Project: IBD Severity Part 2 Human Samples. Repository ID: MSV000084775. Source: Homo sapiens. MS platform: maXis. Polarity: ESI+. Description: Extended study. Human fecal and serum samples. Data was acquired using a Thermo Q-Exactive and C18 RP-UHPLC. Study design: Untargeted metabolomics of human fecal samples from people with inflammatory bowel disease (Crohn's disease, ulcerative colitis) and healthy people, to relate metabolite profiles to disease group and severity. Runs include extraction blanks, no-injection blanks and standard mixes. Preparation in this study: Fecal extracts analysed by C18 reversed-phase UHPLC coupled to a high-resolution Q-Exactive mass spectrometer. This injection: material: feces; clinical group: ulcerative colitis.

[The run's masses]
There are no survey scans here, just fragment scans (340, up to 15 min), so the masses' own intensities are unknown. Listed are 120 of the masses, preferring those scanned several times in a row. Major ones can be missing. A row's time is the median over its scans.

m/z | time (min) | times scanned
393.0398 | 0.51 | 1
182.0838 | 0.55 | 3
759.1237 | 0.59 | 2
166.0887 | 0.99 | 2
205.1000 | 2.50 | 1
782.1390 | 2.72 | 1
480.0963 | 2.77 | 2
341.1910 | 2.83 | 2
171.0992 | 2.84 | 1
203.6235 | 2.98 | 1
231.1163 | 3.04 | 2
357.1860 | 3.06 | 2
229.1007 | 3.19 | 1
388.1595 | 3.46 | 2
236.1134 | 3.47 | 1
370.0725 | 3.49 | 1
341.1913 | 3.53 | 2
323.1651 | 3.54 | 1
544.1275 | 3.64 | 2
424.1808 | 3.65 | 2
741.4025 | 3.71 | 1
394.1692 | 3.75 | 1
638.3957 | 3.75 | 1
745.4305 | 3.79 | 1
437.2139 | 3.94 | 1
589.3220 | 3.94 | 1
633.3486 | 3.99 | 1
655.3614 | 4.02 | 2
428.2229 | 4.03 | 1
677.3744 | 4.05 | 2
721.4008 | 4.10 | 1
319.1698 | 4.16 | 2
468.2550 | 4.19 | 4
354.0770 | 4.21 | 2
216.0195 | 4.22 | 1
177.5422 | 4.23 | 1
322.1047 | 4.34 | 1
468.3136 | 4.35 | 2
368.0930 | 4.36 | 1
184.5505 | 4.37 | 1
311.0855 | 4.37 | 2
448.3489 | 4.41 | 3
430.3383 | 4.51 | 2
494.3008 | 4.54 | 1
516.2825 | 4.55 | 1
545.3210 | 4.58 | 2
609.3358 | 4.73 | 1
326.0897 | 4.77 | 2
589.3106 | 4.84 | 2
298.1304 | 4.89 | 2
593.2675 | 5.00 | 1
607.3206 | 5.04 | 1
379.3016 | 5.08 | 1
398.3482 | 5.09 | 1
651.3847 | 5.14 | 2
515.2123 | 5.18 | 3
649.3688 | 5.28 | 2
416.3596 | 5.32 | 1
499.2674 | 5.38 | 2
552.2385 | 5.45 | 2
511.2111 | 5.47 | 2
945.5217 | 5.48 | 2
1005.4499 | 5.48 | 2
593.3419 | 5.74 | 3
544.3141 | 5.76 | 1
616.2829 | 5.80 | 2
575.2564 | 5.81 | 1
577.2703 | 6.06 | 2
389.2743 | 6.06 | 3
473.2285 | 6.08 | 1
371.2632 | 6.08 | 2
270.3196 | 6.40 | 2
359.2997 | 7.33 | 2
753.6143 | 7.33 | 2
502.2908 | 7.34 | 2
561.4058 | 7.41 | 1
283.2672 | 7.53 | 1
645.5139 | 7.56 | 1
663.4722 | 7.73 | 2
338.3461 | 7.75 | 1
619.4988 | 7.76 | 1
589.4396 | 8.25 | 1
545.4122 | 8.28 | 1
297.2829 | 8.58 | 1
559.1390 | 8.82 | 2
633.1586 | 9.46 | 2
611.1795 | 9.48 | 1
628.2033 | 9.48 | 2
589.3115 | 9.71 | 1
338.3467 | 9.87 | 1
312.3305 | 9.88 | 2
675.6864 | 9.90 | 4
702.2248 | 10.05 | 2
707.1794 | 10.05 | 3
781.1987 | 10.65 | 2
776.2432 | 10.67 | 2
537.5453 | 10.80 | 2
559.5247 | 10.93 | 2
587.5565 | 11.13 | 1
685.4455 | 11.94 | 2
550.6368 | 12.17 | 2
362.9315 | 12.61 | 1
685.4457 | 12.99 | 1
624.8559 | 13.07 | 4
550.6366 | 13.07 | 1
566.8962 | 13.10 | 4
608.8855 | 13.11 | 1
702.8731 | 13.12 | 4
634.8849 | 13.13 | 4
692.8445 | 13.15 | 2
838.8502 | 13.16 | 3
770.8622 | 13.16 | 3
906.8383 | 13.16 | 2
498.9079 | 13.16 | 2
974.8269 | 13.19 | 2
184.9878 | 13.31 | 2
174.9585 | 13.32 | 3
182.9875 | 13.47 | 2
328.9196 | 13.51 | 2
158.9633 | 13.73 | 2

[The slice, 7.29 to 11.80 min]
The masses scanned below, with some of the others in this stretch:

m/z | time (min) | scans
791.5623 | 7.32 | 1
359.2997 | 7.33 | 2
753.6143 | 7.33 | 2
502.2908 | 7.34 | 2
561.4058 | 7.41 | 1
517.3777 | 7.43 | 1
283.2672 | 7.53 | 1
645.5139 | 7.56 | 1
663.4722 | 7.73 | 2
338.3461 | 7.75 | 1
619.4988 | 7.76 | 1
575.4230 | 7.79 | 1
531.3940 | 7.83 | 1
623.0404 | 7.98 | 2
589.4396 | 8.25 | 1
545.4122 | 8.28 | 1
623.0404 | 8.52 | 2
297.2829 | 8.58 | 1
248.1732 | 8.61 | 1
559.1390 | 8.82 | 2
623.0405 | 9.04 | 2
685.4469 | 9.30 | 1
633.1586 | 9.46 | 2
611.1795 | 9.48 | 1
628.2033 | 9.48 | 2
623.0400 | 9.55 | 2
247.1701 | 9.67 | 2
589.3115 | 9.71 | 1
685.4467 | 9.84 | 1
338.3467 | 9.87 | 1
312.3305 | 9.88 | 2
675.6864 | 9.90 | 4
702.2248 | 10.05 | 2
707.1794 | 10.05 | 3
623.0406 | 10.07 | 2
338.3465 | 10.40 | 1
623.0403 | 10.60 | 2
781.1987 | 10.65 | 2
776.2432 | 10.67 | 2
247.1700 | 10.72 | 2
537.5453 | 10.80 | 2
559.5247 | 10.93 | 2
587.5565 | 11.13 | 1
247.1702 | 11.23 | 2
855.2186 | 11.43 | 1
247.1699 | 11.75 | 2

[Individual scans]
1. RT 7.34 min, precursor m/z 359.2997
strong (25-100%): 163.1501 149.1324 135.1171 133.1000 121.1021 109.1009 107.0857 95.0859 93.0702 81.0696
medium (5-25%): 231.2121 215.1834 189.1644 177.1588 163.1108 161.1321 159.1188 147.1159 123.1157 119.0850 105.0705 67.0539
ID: Tentative composition C24H39O2+.
Annotated peaks:
231.2121 = C17H27+
189.1644 = C14H21+
163.1108 = C11H15O+
161.1321 = C12H17+
149.1324 = C11H17+
147.1159 = C11H15+
135.1171 = C10H15+
133.1000 = C10H13+
123.1157 = C9H15+
121.1021 = C9H13+
119.0850 = C9H11+
109.1009 = C8H13+
107.0857 = C8H11+
105.0705 = C8H9+
95.0859 = C7H11+
93.0702 = C7H9+
81.0696 = C6H9+
67.0539 = C5H7+

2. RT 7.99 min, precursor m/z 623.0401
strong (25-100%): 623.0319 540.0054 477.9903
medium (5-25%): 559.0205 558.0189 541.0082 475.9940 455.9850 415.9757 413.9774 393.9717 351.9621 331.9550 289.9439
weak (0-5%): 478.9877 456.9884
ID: Likely inorganic or metal-containing ion. A better scan would help confirm this.

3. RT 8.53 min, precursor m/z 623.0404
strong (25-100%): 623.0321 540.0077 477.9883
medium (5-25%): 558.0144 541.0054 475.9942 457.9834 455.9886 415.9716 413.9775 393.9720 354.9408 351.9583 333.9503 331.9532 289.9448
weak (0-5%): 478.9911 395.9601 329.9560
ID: Likely inorganic or metal-containing ion. A better scan would help confirm this.

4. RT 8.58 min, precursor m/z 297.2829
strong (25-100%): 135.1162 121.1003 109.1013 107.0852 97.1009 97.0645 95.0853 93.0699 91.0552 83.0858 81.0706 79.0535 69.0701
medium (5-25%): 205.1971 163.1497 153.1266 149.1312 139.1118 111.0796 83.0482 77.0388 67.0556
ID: Tentative composition C19H37O2+. A better scan would help confirm this.
Annotated peaks:
153.1266 = C10H17O+
149.1312 = C11H17+
139.1118 = C9H15O+
135.1162 = C10H15+
121.1003 = C9H13+
111.0796 = C7H11O+
109.1013 = C8H13+
107.0852 = C8H11+
97.1009 = C7H13+
97.0645 = C6H9O+
95.0853 = C7H11+
93.0699 = C7H9+
91.0552 = C7H7+
83.0858 = C6H11+
83.0482 = C5H7O+
81.0706 = C6H9+
79.0535 = C6H7+
77.0388 = C6H5+
69.0701 = C5H9+
67.0556 = C5H7+

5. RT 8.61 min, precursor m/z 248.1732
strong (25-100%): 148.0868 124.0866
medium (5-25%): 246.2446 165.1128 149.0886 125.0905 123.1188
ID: Tentative composition C12H19N6+. The selected precursor is its M+1 isotope peak.

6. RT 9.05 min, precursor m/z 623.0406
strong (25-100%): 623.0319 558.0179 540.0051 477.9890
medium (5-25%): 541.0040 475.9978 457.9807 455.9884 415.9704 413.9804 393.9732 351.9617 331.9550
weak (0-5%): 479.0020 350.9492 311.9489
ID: Likely inorganic or metal-containing ion. A better scan would help confirm this.

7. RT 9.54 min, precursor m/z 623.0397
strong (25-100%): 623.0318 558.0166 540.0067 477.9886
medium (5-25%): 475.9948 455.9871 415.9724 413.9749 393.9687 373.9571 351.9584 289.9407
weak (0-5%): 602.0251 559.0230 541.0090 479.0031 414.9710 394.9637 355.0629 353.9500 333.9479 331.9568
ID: Likely inorganic or metal-containing ion. A better scan would help confirm this.

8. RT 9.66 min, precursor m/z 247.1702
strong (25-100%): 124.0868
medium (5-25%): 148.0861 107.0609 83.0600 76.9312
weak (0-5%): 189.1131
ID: Tentative composition C12H19N6+.
Annotated peaks:
148.0861 = C8H10N3+ loss of C4H9N3
124.0868 = C6H10N3+
107.0609 = C6H7N2+
83.0600 = C4H7N2+

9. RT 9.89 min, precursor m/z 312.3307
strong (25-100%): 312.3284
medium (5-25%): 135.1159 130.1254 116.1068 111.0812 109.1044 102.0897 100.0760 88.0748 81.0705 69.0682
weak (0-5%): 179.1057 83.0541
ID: Tentative composition C20H42NO+. A better scan would help confirm this.
Annotated peaks:
135.1159 = C10H15+
116.1068 = C6H14NO+
111.0812 = C7H11O+
102.0897 = C5H12NO+
100.0760 = C5H10NO+
88.0748 = C4H10NO+
81.0705 = C6H9+
69.0682 = C5H9+
Chance of each structure for C20H41NO [M+H]+:
Icosanamide, CCCCCCCCCCCCCCCCCCCC(N)=O 16%
none of these 84%

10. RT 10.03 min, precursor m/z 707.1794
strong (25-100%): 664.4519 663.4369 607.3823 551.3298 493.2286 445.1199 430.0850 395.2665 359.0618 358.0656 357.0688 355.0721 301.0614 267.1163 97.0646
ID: Tentative composition C30H36NaO18+. Another ion of the same compound would help confirm this.
Annotated peaks:
97.0646 = C6H9O+

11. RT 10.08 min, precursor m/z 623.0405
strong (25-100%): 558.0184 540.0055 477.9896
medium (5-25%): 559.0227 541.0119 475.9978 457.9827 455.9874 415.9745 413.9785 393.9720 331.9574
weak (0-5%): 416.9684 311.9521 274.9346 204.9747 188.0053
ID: Likely inorganic or metal-containing ion. A better scan would help confirm this.

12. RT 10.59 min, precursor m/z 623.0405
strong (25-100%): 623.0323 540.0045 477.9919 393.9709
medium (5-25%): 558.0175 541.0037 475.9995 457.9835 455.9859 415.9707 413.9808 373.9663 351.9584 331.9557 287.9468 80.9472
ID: Likely inorganic or metal-containing ion. A better scan would help confirm this.

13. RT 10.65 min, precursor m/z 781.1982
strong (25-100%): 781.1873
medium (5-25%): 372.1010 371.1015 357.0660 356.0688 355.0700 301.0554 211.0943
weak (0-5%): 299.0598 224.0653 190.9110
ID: Likely siloxane background ion. A better scan would help confirm this.

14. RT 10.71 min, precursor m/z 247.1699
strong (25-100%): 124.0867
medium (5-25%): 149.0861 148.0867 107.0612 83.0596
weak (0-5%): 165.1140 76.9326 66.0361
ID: Tentative composition C12H19N6+.
Annotated peaks:
165.1140 = C8H13N4+ loss of C4H6N2
148.0867 = C8H10N3+ loss of C4H9N3
124.0867 = C6H10N3+
107.0612 = C6H7N2+
83.0596 = C4H7N2+

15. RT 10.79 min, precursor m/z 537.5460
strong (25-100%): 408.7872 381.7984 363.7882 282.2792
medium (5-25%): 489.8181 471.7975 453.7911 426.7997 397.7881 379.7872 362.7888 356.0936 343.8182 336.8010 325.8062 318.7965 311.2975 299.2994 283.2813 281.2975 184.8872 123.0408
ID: Likely inorganic or metal-containing ion.

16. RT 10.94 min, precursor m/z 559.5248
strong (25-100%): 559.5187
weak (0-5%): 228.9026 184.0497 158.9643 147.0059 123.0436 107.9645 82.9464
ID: Ion formula C34H68N2NaO2+; adduct and structure open. Another ion of the same compound would help confirm this.

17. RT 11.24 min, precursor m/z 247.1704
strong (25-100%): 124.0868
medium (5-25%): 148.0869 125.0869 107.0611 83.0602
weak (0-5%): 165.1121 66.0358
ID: Tentative composition C12H19N6+.
Annotated peaks:
148.0869 = C8H10N3+ loss of C4H9N3
124.0868 = C6H10N3+
107.0611 = C6H7N2+
83.0602 = C4H7N2+

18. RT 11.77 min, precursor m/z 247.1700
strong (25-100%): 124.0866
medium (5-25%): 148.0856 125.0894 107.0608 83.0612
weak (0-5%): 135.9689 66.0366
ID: Tentative composition C12H19N6+.
Annotated peaks:
148.0856 = C8H10N3+ loss of C4H9N3
124.0866 = C6H10N3+
107.0608 = C6H7N2+
83.0612 = C4H7N2+

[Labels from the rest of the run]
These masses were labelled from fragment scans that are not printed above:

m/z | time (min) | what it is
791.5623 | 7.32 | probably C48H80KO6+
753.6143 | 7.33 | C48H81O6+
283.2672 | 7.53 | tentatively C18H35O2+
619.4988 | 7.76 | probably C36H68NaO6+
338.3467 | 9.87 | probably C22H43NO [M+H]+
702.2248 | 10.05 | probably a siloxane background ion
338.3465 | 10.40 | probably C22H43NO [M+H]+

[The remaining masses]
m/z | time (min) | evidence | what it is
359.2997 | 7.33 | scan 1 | tentatively C24H39O2+
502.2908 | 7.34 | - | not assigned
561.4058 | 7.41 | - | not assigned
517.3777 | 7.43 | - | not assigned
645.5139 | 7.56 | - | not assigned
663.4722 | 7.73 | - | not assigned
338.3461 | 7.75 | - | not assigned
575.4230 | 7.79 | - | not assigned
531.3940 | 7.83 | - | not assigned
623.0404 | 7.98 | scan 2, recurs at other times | probably an inorganic or metal-containing ion (perhaps background, or a peak's tail)
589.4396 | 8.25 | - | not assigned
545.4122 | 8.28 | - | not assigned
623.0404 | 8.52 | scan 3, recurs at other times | probably an inorganic or metal-containing ion (perhaps background, or a peak's tail)
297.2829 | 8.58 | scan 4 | tentatively C19H37O2+
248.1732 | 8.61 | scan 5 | perhaps an isotope peak of C12H19N6+
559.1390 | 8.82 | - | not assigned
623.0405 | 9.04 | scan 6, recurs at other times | probably an inorganic or metal-containing ion (perhaps background, or a peak's tail)
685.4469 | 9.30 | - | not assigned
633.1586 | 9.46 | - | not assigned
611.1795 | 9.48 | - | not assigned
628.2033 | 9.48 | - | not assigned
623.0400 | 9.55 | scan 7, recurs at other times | probably an inorganic or metal-containing ion (perhaps background, or a peak's tail)
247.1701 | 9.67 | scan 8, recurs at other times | tentatively C12H19N6+ (perhaps background, or a peak's tail)
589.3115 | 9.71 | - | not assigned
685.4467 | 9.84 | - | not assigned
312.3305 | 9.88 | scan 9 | tentatively C20H42NO+
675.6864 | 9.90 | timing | probably [2M+H]+ of the molecule that gives 338.3467 (C22H43NO)
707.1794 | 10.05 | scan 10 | tentatively C30H36NaO18+
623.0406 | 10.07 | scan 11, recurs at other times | probably an inorganic or metal-containing ion (perhaps background, or a peak's tail)
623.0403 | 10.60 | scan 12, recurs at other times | probably an inorganic or metal-containing ion (perhaps background, or a peak's tail)
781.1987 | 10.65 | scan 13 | probably a siloxane background ion
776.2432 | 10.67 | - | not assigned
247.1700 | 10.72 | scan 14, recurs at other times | tentatively C12H19N6+ (perhaps background, or a peak's tail)
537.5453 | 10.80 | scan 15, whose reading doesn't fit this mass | not assigned
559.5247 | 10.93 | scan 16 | probably C34H68N2NaO2+
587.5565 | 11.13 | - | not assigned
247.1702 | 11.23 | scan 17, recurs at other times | tentatively C12H19N6+ (perhaps background, or a peak's tail)
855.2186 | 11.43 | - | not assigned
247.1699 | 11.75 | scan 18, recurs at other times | tentatively C12H19N6+ (perhaps background, or a peak's tail)

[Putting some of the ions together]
- At 9.87 min, 2 masses probably come from one molecule, C22H43NO: 338.3467 [M+H]+ and 675.6864 [2M+H]+.